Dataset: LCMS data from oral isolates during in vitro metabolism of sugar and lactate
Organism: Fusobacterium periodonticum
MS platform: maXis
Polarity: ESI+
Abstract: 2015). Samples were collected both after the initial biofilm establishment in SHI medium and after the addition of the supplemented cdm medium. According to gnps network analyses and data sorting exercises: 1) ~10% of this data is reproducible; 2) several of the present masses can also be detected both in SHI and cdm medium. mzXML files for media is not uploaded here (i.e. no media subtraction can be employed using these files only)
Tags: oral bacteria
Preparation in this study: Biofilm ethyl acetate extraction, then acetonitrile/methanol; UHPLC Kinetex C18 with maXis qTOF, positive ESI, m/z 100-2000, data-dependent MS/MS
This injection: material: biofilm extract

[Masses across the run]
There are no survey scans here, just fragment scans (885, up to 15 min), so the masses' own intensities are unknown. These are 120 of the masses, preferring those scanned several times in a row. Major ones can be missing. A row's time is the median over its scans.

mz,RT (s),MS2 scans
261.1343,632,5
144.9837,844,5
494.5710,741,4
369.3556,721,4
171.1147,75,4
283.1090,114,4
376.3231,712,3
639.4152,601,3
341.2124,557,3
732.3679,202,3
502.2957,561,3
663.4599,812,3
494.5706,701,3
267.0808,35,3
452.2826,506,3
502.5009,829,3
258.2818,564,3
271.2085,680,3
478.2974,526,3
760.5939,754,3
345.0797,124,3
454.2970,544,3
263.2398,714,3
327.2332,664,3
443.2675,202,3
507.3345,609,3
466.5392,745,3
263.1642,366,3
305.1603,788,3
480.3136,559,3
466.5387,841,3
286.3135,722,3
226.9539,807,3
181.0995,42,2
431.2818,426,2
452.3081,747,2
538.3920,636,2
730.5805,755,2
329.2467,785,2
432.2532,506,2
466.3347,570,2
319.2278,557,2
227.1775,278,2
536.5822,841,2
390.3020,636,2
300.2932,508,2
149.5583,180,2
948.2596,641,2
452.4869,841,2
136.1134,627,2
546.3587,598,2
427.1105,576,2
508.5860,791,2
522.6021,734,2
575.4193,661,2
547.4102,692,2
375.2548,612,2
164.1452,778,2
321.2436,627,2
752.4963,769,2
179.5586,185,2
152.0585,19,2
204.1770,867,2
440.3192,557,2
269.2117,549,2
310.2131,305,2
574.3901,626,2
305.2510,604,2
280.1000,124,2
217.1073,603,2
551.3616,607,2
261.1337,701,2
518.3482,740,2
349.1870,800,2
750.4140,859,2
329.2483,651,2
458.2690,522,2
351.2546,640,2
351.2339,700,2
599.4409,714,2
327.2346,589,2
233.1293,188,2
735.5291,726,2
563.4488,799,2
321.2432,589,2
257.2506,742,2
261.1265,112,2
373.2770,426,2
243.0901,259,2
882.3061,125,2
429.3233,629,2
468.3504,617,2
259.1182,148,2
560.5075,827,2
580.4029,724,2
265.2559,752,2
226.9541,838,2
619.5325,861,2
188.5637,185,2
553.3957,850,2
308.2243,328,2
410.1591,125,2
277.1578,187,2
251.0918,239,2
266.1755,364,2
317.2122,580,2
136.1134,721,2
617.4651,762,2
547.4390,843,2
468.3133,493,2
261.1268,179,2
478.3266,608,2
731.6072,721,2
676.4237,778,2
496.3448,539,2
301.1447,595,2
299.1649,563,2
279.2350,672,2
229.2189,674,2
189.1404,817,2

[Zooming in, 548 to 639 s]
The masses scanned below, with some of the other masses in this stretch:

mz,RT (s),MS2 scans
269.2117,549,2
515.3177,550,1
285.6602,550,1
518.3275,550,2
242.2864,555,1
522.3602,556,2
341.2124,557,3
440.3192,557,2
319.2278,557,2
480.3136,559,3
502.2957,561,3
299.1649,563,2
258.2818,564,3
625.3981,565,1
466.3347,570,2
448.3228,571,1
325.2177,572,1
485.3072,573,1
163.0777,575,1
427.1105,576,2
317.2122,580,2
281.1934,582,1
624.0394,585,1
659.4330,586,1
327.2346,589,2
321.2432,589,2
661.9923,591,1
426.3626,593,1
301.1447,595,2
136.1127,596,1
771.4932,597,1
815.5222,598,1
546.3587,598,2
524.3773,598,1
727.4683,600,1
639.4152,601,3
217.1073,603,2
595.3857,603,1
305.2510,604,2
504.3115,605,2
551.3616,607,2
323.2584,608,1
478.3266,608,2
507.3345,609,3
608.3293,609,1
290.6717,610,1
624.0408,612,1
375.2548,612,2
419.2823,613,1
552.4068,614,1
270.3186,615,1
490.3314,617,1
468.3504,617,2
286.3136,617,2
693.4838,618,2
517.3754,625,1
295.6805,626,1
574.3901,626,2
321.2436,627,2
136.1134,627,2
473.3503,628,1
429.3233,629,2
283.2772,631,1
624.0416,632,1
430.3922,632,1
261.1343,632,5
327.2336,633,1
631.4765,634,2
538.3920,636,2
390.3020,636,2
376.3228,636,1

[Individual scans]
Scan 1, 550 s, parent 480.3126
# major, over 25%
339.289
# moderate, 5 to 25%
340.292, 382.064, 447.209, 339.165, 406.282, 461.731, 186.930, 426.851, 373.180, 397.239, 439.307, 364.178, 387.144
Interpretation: Fragments are those of a lysophosphatidylethanolamine. Mass fits LPE 18:1, C23H46NO7P, as [M+H]+.
Fragment ions:
- 339.289 C21H39O3+

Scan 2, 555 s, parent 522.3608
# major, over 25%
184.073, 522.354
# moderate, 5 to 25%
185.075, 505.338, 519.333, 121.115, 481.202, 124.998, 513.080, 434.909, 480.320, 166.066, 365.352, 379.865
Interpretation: Tentative composition C26H53NO7P+. Confidence 0.58. Likely class: Glycerophospholipids.
Fragment ions:
- 522.354 precursor
- 166.066 C12H8N+
- 124.998 C2H6O4P+

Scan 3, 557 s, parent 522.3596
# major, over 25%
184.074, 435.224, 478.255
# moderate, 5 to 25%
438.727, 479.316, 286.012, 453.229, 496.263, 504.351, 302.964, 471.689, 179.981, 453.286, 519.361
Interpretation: Tentative composition C26H53NO7P+. Some main peaks are unassigned, so the spectrum may be mixed.

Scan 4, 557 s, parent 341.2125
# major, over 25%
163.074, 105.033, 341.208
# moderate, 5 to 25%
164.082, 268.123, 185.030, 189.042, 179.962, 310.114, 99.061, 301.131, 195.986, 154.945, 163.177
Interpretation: Tentative composition C22H29O3+. Confidence 0.81.
Fragment ions:
- 341.208 precursor
- 163.074 C10H11O2+
- 105.033 C7H5O+

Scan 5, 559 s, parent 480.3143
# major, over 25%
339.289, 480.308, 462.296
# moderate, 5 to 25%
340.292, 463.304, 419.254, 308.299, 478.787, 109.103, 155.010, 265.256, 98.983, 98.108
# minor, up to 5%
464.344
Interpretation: Likely formula C23H46NO7P ([M+H]+, ion C23H47NO7P+). Confidence 0.84.
Fragment ions:
- 480.308 precursor
- 462.296 C23H45NO6P+ loss of H2O
- 419.254 C21H40O6P+ loss of C2H7NO
- 339.289 C21H39O3+
- 155.010 C3H8O5P+
- 109.103 C8H13+
- 98.983 H4O4P+

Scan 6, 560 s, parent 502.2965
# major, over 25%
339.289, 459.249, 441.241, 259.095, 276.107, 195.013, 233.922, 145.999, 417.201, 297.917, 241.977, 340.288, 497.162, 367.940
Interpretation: Appears at about the same time as scan 1, and the two masses fit one molecule, C23H46NO7P, as [M+H]+ there and [M+Na]+ here. The ion is then C23H46NNaO7P+.

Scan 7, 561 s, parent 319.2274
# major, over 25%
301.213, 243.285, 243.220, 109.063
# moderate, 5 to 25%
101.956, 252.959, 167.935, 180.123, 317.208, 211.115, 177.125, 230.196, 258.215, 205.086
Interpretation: Tentative composition C20H31O3+.

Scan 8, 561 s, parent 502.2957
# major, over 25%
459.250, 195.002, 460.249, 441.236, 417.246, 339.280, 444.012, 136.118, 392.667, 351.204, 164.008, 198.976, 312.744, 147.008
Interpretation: Elutes with scan 1, and the two masses fit one molecule, C23H46NO7P, as [M+H]+ there and [M+Na]+ here. That would make the ion C23H46NNaO7P+.

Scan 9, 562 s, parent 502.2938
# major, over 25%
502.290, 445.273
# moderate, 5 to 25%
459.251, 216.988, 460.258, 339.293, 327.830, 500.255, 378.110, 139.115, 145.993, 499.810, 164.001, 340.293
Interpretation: This mass peaks at the same time as that of scan 1, and together they fit one molecule, C23H46NO7P, as [M+H]+ there and [M+Na]+ here. The ion is then C23H46NNaO7P+.

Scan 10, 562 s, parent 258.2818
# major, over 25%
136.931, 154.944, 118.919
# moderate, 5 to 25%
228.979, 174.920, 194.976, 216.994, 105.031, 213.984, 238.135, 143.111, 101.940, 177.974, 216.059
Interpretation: Tentative composition C16H36NO+. This scan alone may not settle the call. Some main peaks are unassigned, so the spectrum may be mixed.

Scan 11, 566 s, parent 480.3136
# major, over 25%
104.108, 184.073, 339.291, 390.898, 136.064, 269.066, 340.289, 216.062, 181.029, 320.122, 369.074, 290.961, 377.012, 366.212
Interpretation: Tentative composition C23H47NO7P+. This scan alone may not settle the call.

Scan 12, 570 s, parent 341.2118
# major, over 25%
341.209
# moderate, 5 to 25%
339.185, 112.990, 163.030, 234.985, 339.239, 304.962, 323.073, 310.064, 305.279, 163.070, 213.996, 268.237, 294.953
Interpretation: Tentative composition C20H30NaO3+. This ion alone may not settle the call. Some main peaks are unassigned, so the spectrum may be mixed.

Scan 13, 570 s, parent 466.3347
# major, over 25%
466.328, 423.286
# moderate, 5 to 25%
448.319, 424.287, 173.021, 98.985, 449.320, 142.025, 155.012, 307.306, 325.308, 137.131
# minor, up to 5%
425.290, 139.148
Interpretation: Likely formula C23H48NO6P ([M+H]+, ion C23H49NO6P+). Confidence 0.95.
Fragment ions:
- 466.328 precursor
- 448.319 C23H47NO5P+ loss of H2O
- 423.286 C21H44O6P+ loss of C2H5N
- 325.308 C21H41O2+
- 173.021 C3H10O6P+
- 142.025 C2H9NO4P+
- 137.131 C10H17+
- 98.985 H4O4P+

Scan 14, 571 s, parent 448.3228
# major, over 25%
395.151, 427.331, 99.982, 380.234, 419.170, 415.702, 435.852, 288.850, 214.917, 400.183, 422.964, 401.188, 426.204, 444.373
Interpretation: Tentative composition C23H47NO5P+. This ion alone may not settle the call. Some main peaks are unassigned, so the spectrum may be mixed.

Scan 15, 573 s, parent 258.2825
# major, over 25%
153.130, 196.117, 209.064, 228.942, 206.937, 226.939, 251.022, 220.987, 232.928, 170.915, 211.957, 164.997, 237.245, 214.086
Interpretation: Tentative composition C16H36NO+. This scan alone may not settle the call. Some main peaks are unassigned, so the spectrum may be mixed.

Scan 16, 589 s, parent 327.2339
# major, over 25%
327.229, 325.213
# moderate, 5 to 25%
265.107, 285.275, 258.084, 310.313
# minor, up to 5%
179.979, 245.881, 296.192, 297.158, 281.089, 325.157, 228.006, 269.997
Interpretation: Neutral losses: CH5N to 296.192.

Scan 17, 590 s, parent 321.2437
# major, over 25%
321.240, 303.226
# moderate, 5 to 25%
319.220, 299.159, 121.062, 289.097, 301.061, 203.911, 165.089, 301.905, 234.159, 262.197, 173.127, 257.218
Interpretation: Tentative composition C20H33O3+. Some main peaks are unassigned, so the spectrum may be mixed.

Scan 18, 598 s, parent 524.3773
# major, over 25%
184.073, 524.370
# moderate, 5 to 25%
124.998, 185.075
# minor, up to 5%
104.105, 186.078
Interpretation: Composition C26H55NO7P+; not identified further. Confidence 1.00. Likely class: Glycerophospholipids.
Fragment ions:
- 524.370 precursor
- 124.998 C2H6O4P+

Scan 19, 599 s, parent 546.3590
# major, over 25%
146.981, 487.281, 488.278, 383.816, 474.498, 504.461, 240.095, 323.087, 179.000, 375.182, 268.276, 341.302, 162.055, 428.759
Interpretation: Tentative composition C26H54NNaO7P+. This scan alone may not settle the call.

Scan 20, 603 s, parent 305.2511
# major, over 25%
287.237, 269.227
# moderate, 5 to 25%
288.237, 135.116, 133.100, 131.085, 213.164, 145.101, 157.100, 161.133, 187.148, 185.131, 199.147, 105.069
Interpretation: Composition C20H33O2+; not identified further. Confidence 0.98.
Structure candidates for C20H32O2 [M+H]+, most likely first:
- Drostanolone, CC1CC2(C)C(CCC3C4CCC(O)C4(C)CCC32)CC1=O, p=0.10
- mestanolone, CC12CCC(=O)CC1CCC1C2CCC2(C)C1CCC2(C)O, p=0.03
- other, p=0.87
Fragment ions:
- 287.237 C20H31O+ loss of H2O
- 269.227 C20H29+ loss of 2 H2O
- 187.148 C14H19+
- 161.133 C12H17+
- 157.100 C12H13+
- 145.101 C11H13+
- 135.116 C10H15+
- 133.100 C10H13+
- 131.085 C10H11+
- 105.069 C8H9+

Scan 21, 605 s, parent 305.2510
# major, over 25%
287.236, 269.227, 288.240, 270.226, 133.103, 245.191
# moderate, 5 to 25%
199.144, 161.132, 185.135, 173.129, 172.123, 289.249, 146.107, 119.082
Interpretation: Composition C20H33O2+; not identified further. Some main peaks are unassigned, so the spectrum may be mixed.

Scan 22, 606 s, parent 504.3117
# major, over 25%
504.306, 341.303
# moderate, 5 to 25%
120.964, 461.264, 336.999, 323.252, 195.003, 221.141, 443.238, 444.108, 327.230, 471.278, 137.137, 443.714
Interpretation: Tentative composition C23H48NNaO7P+. This scan alone may not settle the call.

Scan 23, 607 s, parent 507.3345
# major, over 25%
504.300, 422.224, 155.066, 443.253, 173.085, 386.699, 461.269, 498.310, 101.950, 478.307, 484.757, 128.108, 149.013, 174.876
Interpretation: Tentative composition C29H47O7+. This scan alone may not settle the call. Some main peaks are unassigned, so the spectrum may be mixed.

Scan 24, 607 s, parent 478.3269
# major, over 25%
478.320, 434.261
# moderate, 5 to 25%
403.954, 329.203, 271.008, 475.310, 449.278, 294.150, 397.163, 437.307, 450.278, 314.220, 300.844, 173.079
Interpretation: Tentative composition C33H40N3+.

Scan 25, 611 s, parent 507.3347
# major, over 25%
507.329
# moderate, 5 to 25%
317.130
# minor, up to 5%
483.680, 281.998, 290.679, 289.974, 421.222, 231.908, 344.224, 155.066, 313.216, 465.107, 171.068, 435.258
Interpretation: Tentative composition C29H47O7+. This scan alone may not settle the call.

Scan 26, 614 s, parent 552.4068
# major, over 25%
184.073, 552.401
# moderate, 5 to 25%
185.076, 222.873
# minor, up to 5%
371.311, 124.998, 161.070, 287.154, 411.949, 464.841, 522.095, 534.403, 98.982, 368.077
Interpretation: Likely formula C28H58NO7P ([M+H]+, ion C28H59NO7P+). Confidence 0.94.
Fragment ions:
- 552.401 precursor
- 124.998 C2H6O4P+

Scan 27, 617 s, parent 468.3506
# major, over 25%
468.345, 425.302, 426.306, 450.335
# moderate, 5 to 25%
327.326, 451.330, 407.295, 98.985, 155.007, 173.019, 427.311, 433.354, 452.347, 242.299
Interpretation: Tentatively the lipid LPE O-18:0 (C23H50NO6P, [M+H]+). This scan alone may not settle the call. Confidence 0.57.
Fragment ions:
- 468.345 precursor
- 450.335 C23H49NO5P+ loss of H2O
- 425.302 C21H46O6P+ loss of C2H5N
- 407.295 C21H44O5P+ loss of C2H7NO
- 327.326 C21H43O2+
- 173.019 C3H10O6P+
- 98.985 H4O4P+

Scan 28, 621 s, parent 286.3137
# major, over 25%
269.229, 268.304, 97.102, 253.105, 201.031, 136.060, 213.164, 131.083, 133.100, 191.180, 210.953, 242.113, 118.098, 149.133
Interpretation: Tentative composition C18H40NO+. This scan alone may not settle the call.

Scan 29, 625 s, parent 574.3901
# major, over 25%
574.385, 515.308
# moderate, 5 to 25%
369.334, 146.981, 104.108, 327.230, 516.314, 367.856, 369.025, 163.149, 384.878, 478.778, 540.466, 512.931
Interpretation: Tentatively the lipid LPC 20:0 (C28H58NO7P, [M+Na]+). This scan alone may not settle the call. Confidence 0.54.
Fragment ions:
- 574.385 precursor
- 515.308 C25H49NaO7P+ loss of C3H9N
- 369.334 C23H45O3+
- 327.230 C15H36O5P+
- 163.149 C12H19+
- 146.981 C2H5NaO4P+
- 104.108 C5H14NO+

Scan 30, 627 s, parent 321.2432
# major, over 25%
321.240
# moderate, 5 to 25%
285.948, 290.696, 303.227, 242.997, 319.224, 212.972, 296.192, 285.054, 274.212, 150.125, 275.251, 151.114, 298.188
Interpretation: Tentative composition C20H33O3+.

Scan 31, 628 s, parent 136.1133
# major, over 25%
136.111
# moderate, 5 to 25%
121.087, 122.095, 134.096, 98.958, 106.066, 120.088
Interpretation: Composition C9H14N+; not identified further. Confidence 1.00.
Fragment ions:
- 136.111 precursor
- 122.095 C8H12N+ loss of CH2
- 106.066 C7H8N+ loss of C2H6

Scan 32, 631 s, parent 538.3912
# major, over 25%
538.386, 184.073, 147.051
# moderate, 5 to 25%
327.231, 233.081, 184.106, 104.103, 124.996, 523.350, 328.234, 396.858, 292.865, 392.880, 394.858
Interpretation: Tentative composition C27H57NO7P+.

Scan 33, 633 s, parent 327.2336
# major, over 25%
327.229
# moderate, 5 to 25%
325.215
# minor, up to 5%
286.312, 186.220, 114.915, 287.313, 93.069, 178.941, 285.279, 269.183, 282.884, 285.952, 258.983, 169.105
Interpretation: Tentative composition C20H32NaO2+. This ion alone may not settle the call.

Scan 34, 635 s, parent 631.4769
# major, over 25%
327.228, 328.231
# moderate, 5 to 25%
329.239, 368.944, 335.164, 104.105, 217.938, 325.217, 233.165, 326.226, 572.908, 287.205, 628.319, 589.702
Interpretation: Tentative composition C40H64NaO4+. This scan alone may not settle the call. Confidence 0.65.

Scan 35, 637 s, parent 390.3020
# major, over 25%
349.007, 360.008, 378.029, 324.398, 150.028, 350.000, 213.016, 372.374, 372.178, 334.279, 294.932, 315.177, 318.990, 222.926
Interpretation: Tentative composition C22H41NNaO3+. This ion alone may not settle the call. Some main peaks are unassigned, so the spectrum may be mixed.

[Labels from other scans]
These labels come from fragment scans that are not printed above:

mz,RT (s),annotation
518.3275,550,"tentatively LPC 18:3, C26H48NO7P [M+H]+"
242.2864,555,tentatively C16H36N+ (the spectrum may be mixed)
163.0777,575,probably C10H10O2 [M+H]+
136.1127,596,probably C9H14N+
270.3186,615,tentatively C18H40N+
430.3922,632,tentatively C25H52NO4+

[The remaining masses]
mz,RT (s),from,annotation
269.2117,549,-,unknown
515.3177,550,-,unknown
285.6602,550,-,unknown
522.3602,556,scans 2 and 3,tentatively C26H53NO7P+
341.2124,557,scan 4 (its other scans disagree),tentatively C22H29O3+
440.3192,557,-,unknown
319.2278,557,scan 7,tentatively C20H31O3+
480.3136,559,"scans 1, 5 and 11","LPE 18:1, C23H46NO7P [M+H]+"
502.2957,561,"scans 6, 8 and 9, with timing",probably [M+Na]+ of the molecule that gives 480.3136 (LPE 18:1)
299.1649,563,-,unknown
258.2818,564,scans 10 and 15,tentatively C16H36NO+ (the spectrum may be mixed)
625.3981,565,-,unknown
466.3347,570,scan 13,probably C23H48NO6P [M+H]+
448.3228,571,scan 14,tentatively C23H47NO5P+ (the spectrum may be mixed)
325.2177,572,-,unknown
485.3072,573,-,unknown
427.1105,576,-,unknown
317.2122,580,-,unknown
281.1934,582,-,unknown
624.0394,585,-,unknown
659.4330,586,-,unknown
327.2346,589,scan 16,unknown
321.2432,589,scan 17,tentatively C20H33O3+ (the spectrum may be mixed)
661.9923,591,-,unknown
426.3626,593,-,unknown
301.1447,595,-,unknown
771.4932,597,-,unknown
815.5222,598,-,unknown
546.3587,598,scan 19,tentatively C26H54NNaO7P+
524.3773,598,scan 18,C26H55NO7P+
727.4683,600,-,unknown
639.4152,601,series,"likely an ethoxylated polymer, in a series with steps of C2H4O"
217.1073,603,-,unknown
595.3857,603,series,"likely an ethoxylated polymer, in a series with steps of C2H4O"
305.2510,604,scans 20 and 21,C20H33O2+
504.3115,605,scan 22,tentatively C23H48NNaO7P+
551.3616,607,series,"likely an ethoxylated polymer, in a series with steps of C2H4O"
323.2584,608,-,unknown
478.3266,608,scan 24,tentatively C33H40N3+
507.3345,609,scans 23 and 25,"tentatively C29H47O7+ (the spectrum may be mixed), in a PEG-type series, so probably a contaminant"
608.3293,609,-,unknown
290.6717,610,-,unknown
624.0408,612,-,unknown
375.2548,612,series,"likely an ethoxylated polymer, in a series with steps of C2H4O"
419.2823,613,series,"likely an ethoxylated polymer, in a series with steps of C2H4O"
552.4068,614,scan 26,probably C28H58NO7P [M+H]+
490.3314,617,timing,probably [M+Na]+ of the molecule that gives 468.3504 (tentatively LPE O-18:0)
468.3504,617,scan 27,"tentatively LPE O-18:0, C23H50NO6P [M+H]+"
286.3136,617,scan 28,tentatively C18H40NO+
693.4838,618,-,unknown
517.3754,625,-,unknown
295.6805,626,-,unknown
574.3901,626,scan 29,"tentatively LPC 20:0, C28H58NO7P [M+Na]+"
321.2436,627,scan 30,tentatively C20H33O3+
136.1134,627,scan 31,C9H14N+
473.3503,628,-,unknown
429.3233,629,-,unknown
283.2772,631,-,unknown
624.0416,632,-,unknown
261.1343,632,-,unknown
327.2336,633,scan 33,tentatively C20H32NaO2+
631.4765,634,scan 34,tentatively C40H64NaO4+
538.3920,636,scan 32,tentatively C27H57NO7P+
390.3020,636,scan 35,tentatively C22H41NNaO3+ (the spectrum may be mixed)
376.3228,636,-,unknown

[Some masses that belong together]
- At 559 s, 2 masses probably come from one molecule, LPE 18:1 (C23H46NO7P): 480.3136 [M+H]+ and 502.2957 [M+Na]+.
- At 617 s, 2 masses probably come from one molecule, tentatively LPE O-18:0 (C23H50NO6P): 468.3504 [M+H]+ and 490.3314 [M+Na]+.